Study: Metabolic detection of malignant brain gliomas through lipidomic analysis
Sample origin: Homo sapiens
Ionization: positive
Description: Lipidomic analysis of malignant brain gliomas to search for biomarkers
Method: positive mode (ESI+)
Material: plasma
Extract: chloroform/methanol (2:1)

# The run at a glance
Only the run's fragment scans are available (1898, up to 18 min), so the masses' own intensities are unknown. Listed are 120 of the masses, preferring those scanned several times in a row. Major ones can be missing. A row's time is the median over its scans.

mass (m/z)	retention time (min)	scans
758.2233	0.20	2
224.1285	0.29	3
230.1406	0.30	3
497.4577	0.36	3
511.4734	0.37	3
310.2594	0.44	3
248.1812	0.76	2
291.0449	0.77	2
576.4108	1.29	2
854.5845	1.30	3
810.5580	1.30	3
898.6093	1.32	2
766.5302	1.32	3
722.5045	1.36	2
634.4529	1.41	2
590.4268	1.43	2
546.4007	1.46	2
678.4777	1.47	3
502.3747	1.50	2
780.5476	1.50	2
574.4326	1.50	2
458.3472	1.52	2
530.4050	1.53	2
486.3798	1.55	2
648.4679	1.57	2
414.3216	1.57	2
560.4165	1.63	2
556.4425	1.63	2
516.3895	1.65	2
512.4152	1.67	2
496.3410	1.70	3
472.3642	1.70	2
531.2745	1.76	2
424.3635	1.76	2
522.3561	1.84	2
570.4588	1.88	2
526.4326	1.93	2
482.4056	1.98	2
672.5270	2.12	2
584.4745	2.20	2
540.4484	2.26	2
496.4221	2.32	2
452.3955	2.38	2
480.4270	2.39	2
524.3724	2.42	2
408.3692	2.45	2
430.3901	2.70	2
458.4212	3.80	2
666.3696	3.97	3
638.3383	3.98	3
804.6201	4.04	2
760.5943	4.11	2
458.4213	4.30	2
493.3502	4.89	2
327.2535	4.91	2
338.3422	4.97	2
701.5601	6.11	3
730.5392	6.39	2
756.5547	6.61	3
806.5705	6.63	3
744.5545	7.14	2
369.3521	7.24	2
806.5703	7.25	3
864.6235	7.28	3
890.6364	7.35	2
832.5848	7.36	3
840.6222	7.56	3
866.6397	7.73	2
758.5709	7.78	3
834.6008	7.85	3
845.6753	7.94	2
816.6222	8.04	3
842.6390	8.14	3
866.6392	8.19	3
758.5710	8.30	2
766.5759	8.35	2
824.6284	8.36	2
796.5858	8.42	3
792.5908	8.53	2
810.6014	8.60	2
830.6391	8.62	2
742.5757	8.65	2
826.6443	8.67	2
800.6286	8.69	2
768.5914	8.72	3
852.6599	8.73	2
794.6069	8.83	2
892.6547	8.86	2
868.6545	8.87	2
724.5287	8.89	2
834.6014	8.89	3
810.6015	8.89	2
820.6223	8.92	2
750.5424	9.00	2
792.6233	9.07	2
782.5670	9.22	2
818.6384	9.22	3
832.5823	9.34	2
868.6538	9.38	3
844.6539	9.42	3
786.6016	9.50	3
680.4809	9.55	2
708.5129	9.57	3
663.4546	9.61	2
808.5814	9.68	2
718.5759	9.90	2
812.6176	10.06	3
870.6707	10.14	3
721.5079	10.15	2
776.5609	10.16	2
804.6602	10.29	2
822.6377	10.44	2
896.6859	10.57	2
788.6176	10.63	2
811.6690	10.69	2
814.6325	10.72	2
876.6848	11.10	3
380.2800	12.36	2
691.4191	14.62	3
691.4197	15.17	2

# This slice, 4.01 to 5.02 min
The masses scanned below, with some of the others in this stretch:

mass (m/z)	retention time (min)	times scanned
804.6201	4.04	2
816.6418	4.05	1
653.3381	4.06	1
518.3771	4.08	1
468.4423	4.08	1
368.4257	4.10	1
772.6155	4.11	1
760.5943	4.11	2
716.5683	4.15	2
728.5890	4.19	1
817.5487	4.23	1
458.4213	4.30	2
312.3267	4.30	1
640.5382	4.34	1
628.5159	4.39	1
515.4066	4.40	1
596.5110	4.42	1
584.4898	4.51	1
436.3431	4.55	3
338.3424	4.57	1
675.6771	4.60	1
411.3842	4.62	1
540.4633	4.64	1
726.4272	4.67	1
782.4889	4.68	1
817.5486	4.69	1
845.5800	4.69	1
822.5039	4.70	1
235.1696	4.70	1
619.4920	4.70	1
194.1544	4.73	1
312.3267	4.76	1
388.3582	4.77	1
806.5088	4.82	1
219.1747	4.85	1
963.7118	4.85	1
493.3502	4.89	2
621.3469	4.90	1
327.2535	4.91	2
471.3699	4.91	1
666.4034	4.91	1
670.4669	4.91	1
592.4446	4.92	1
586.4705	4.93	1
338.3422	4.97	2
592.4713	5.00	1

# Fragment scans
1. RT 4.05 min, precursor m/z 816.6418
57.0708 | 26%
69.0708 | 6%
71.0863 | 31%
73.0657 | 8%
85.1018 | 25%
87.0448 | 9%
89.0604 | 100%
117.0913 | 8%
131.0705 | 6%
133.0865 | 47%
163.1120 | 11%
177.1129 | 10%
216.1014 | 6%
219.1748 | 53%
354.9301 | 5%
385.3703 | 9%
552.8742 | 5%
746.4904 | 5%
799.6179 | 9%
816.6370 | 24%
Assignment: Peaks explained: 219.1748 C15H23O+, 133.0865 C6H13O3+, 89.0604 C4H9O2+, 85.1018 C6H13+, 71.0863 C5H11+, 57.0708 C4H9+. Likely formula C42H86O13 ([M+NH4]+, ion C42H90NO13+). Class: Organooxygen compounds.
Ranked candidates for C42H86O13 [M+NH4]+: CCCCCCCCCCCCCCCCCCOCCOCCOCCOCCOCCOCCOCCOCCOCCOCCOCCOCCO: 49%; something else: 51%

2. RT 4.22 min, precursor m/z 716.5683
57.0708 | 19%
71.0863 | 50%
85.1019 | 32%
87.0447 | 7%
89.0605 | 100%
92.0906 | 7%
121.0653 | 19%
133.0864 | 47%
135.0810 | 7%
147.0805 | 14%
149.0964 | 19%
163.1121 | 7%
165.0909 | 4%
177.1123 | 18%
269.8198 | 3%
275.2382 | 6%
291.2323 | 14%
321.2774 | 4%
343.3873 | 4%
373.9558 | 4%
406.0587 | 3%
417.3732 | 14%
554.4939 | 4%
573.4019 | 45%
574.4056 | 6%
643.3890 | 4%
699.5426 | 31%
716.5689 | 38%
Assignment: Ion formula C40H78NO9+; adduct and structure open. Class: Phenol ethers.

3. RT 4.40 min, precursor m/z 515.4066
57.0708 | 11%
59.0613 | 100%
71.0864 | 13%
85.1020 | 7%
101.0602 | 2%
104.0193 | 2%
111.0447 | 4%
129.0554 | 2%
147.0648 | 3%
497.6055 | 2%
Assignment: Ion formula C28H55N2O6+; adduct and structure open. Another ion of the same compound would help confirm this.

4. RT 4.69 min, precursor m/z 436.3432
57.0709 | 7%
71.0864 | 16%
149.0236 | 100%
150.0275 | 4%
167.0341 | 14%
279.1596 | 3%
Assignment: Fragments: 167.0341 C8H7O4+, 149.0236 C8H5O3+, 71.0864 C5H11+, 57.0709 C4H9+. Likely formula C26H42O4 ([M+NH4]+, ion C26H46NO4+). Class: Benzene and substituted derivatives.
Ranked candidates for C26H42O4 [M+NH4]+: Dinonyl phthalate, CCCCCCCCCOC(=O)c1ccccc1C(=O)OCCCCCCCCC: 11%; Octyl decyl phthalate, CCCCCCCCCCOC(=O)c1ccccc1C(=O)OCCCCCCCC: 5%; 1-O-heptyl 2-O-undecyl benzene-1,2-dicarboxylate, CCCCCCCCCCCOC(=O)c1ccccc1C(=O)OCCCCCCC: 4%; bis(2-ethylheptyl) benzene-1,2-dicarboxylate, CCCCCC(CC)COC(=O)c1ccccc1C(=O)OCC(CC)CCCCC: 3%; something else: 77%

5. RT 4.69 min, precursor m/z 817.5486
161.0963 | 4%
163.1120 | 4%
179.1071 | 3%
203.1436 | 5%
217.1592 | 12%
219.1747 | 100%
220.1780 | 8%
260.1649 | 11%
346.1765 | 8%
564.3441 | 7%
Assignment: Fragments: 564.3441 C33H46N3O5+, 346.1765 C18H24N3O4+, 260.1649 C16H22NO2+, 219.1747 C15H23O+, 217.1592 C15H21O+, 203.1436 C14H19O+. Likely formula C48H69N3O7 ([M+NH4]+, ion C48H73N4O7+). Class: Benzene and substituted derivatives.
Ranked candidates for C48H69N3O7 [M+NH4]+: CC(C)(C)c1cc(Cn2c(=O)n(Cc3cc(C(C)(C)C)c(O)c(C(C)(C)C)c3)c(=O)n(Cc3cc(C(C)(C)C)c(O)c(C(C)(C)CO)c3)c2=O)cc(C(C)(C)C)c1O (in silico): 6%; CC(C)(C)c1cc(Cn2c(=O)n(Cc3cc(C(C)(C)C)c(O)c(C(C)(C)C)c3)c(=O)n(C(O)c3cc(C(C)(C)C)c(O)c(C(C)(C)C)c3)c2=O)cc(C(C)(C)C)c1O (in silico): 6%; something else: 88%

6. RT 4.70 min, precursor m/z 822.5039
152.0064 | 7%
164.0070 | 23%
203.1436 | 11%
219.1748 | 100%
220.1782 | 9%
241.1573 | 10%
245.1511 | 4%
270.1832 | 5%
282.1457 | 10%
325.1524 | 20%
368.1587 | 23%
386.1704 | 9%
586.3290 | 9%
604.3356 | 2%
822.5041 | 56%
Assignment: Comes out with scan 5, and the two masses fit one molecule, C48H69N3O7, as [M+NH4]+ there and [M+Na]+ here. The ion is then C48H69N3NaO7+.
Ranked candidates for C48H69N3O7 [M+Na]+: CC(C)(C)c1cc(Cn2c(=O)n(Cc3cc(C(C)(C)C)c(O)c(C(C)(C)C)c3)c(=O)n(Cc3cc(C(C)(C)C)c(O)c(C(C)(C)CO)c3)c2=O)cc(C(C)(C)C)c1O (in silico): 7%; CC(C)(C)c1cc(Cn2c(=O)n(Cc3cc(C(C)(C)C)c(O)c(C(C)(C)C)c3)c(=O)n(C(O)c3cc(C(C)(C)C)c(O)c(C(C)(C)C)c3)c2=O)cc(C(C)(C)C)c1O (in silico): 4%; CC(C)(C)c1cc(Cn2c(=O)n(Cc3cc(C(C)(C)C)c(O)c(C(C)(C)C)c3)c(=O)n(Cc3cc(C(C)(C)C)c(O)c(C(C)(C)C)c3O)c2=O)cc(C(C)(C)C)c1O (in silico): 4%; something else: 85%

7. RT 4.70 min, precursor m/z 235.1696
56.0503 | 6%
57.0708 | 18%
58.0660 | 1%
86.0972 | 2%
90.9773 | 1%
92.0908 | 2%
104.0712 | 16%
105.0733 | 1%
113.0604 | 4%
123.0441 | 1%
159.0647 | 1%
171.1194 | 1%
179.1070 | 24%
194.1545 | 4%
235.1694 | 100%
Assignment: Likely formula C15H22O2 ([M+H]+, ion C15H23O2+).
Ranked candidates for C15H22O2 [M+H]+: 3,5-Ditert-butyl-4-hydroxybenzaldehyde, CC(C)(C)c1cc(C=O)cc(C(C)(C)C)c1O: 23%; Petasol, C=C(C)C1CC2(C)C(=CC1=O)CCC(O)C2C: 20%; 3,5-Di-tert-butylsalicylaldehyde, CC(C)(C)c1cc(C=O)c(O)c(C(C)(C)C)c1: 5%; something else: 52%

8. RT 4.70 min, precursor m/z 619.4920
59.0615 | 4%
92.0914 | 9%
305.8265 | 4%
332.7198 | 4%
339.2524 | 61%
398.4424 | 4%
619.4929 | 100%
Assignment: Tentative composition C36H68NaO6+. Another ion of the same compound would help confirm this.

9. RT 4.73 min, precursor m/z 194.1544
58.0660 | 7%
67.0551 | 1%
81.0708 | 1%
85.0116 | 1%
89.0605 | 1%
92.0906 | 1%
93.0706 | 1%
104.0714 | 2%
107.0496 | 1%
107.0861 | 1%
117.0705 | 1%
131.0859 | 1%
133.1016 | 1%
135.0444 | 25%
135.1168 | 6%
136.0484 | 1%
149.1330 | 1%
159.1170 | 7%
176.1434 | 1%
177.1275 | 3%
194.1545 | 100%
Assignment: Likely formula C12H19NO ([M+H]+, ion C12H20NO+).

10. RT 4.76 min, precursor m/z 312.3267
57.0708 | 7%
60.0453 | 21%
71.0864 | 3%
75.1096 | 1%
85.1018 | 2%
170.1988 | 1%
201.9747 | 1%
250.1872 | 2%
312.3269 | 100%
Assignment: [M+H]+ of C20H41NO; a weak lead is N-octadecylacetamide, CCCCCCCCCCCCCCCCCCNC(C)=O or something close to it.

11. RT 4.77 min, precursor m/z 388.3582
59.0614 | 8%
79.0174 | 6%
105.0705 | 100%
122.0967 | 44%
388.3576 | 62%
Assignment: [M+H]+ of C26H45NO; a weak lead is N-(2-phenylethyl)octadecanamide, CCCCCCCCCCCCCCCCCC(=O)NCCc1ccccc1 or something close to it. The candidate was generated in silico. Class: Fatty Acyls.

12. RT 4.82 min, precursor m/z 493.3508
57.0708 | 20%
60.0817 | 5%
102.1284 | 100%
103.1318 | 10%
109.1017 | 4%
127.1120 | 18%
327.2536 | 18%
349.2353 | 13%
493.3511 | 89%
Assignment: Ion formula C27H50NaO6+; adduct and structure open.

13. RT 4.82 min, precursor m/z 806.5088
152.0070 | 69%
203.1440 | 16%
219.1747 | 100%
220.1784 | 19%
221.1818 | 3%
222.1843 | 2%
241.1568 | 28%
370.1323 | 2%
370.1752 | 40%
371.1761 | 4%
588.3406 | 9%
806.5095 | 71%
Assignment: [M+Na]+ of C48H69N3O6; best candidate, uncertain: Irganox 3114, CC(C)(C)c1cc(Cn2c(=O)n(Cc3cc(C(C)(C)C)c(O)c(C(C)(C)C)c3)c(=O)n(Cc3cc(C(C)(C)C)c(O)c(C(C)(C)C)c3)c2=O)cc(C(C)(C)C)c1O. Class: Benzene and substituted derivatives.
Ranked candidates for C48H69N3O6 [M+Na]+: Irganox 3114, CC(C)(C)c1cc(Cn2c(=O)n(Cc3cc(C(C)(C)C)c(O)c(C(C)(C)C)c3)c(=O)n(Cc3cc(C(C)(C)C)c(O)c(C(C)(C)C)c3)c2=O)cc(C(C)(C)C)c1O: 69%; something else: 31%

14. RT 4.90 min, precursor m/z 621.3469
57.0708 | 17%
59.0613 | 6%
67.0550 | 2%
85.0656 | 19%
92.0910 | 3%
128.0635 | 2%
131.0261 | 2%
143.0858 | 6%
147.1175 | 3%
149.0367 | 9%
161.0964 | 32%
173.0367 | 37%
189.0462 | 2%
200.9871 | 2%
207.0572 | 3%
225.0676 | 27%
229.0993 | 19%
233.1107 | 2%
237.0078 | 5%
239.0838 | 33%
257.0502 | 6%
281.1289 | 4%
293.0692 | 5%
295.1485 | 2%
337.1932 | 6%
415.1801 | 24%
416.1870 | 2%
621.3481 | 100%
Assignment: By mass alone: 161.0964 C11H13O+, 147.1175 C11H15+, 143.0858 C11H11+, 85.0656 C5H9O+, 67.0550 C5H7+.

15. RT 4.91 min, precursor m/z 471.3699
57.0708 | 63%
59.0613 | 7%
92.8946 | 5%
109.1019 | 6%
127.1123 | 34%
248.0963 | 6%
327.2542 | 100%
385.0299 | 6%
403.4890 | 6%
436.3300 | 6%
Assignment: Assigned product ions: 327.2542 C19H35O4+, 127.1123 C8H15O+, 109.1019 C8H13+, 57.0708 C4H9+. Tentative composition C27H51O6+.

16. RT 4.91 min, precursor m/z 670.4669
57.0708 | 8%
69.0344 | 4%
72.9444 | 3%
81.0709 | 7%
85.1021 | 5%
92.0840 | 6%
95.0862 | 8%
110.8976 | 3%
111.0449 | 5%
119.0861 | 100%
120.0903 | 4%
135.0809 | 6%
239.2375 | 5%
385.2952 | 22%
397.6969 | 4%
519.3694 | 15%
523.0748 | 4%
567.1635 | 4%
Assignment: Fragments: 519.3694 C31H51O6+, 385.2952 C22H41O5+, 119.0861 C9H11+, 57.0708 C4H9+. Likely formula C40H60O7 ([M+NH4]+, ion C40H64NO7+).

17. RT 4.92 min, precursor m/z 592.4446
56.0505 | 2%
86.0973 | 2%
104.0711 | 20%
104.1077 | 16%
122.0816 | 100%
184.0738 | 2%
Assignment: By mass alone: 122.0816 C4H12NO3+, 104.1077 C5H14NO+, 104.0711 C4H10NO2+. Commonly read as 104.1077 (choline), though other structures fit.

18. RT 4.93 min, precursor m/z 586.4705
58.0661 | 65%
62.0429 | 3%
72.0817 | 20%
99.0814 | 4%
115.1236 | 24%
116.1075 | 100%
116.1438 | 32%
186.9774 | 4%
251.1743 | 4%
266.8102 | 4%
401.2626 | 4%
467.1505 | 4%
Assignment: By mass alone: 116.1438 C7H18N+, 116.1075 C6H14NO+, 115.1236 C6H15N2+.

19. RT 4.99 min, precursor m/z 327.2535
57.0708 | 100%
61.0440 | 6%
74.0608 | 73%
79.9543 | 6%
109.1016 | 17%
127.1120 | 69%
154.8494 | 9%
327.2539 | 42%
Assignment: Tentative composition C19H35O4+. A better scan would help confirm this.

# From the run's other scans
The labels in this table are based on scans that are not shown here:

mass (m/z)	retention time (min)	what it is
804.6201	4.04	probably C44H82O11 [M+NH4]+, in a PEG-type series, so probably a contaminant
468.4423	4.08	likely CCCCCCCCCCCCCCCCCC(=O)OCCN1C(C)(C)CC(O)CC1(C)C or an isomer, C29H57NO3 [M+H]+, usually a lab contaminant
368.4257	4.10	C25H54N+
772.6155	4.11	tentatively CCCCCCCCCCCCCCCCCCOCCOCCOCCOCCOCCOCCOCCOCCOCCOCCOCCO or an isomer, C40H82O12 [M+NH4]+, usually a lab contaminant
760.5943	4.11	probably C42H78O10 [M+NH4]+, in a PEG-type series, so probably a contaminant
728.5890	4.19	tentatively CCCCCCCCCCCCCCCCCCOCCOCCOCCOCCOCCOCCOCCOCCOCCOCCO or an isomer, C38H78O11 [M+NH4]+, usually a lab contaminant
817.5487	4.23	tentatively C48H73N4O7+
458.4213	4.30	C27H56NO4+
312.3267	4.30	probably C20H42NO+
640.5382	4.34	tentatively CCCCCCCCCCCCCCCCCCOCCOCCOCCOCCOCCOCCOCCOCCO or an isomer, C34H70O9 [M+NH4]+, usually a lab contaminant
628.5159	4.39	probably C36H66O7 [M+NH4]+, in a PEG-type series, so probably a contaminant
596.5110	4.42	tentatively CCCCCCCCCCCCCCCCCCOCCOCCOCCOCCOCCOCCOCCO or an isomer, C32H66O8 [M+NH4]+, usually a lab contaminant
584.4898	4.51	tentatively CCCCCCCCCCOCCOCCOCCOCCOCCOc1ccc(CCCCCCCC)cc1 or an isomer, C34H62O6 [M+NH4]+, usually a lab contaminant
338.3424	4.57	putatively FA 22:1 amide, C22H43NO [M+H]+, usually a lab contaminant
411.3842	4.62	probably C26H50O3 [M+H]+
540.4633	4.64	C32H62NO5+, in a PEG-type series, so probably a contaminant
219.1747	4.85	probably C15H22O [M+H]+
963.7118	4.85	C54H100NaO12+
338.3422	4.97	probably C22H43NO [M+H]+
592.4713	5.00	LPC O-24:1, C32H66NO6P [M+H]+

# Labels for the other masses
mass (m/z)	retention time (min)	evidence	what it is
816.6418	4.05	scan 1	probably C42H86O13 [M+NH4]+
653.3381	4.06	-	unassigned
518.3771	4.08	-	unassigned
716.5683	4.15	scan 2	C40H78NO9+, in a PEG-type series, so probably a contaminant
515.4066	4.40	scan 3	probably C28H55N2O6+
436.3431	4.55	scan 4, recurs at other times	probably C26H42O4 [M+NH4]+ (perhaps background, or a peak's tail)
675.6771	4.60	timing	probably [2M+H]+ of the molecule that gives 338.3424 (putatively FA 22:1 amide), usually a lab contaminant
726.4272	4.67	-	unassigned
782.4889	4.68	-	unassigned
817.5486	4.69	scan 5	probably C48H69N3O7 [M+NH4]+
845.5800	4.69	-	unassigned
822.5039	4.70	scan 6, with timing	probably [M+Na]+ of the molecule that gives 817.5486 (C48H69N3O7)
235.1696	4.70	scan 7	probably C15H22O2 [M+H]+
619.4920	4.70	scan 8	tentatively C36H68NaO6+
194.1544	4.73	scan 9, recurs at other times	probably C12H19NO [M+H]+ (perhaps background, or a peak's tail)
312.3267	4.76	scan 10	tentatively N-octadecylacetamide or an isomer, C20H41NO [M+H]+
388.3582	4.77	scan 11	tentatively N-(2-phenylethyl)octadecanamide or an isomer, C26H45NO [M+H]+
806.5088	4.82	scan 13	tentatively Irganox 3114, C48H69N3O6 [M+Na]+, usually a lab contaminant
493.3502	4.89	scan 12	probably C27H50NaO6+
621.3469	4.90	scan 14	unassigned
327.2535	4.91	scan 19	tentatively C19H35O4+
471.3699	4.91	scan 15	tentatively C27H51O6+
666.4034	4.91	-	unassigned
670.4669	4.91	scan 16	probably C40H60O7 [M+NH4]+
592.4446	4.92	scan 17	unassigned
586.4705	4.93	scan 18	unassigned

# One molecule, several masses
- At 4.57 min, 2 masses probably come from one molecule, putatively FA 22:1 amide (C22H43NO), usually a lab contaminant: 338.3424 [M+H]+ and 675.6771 [2M+H]+.
- At 4.69 min, 2 masses probably come from one molecule, C48H69N3O7: 817.5486 [M+NH4]+ and 822.5039 [M+Na]+.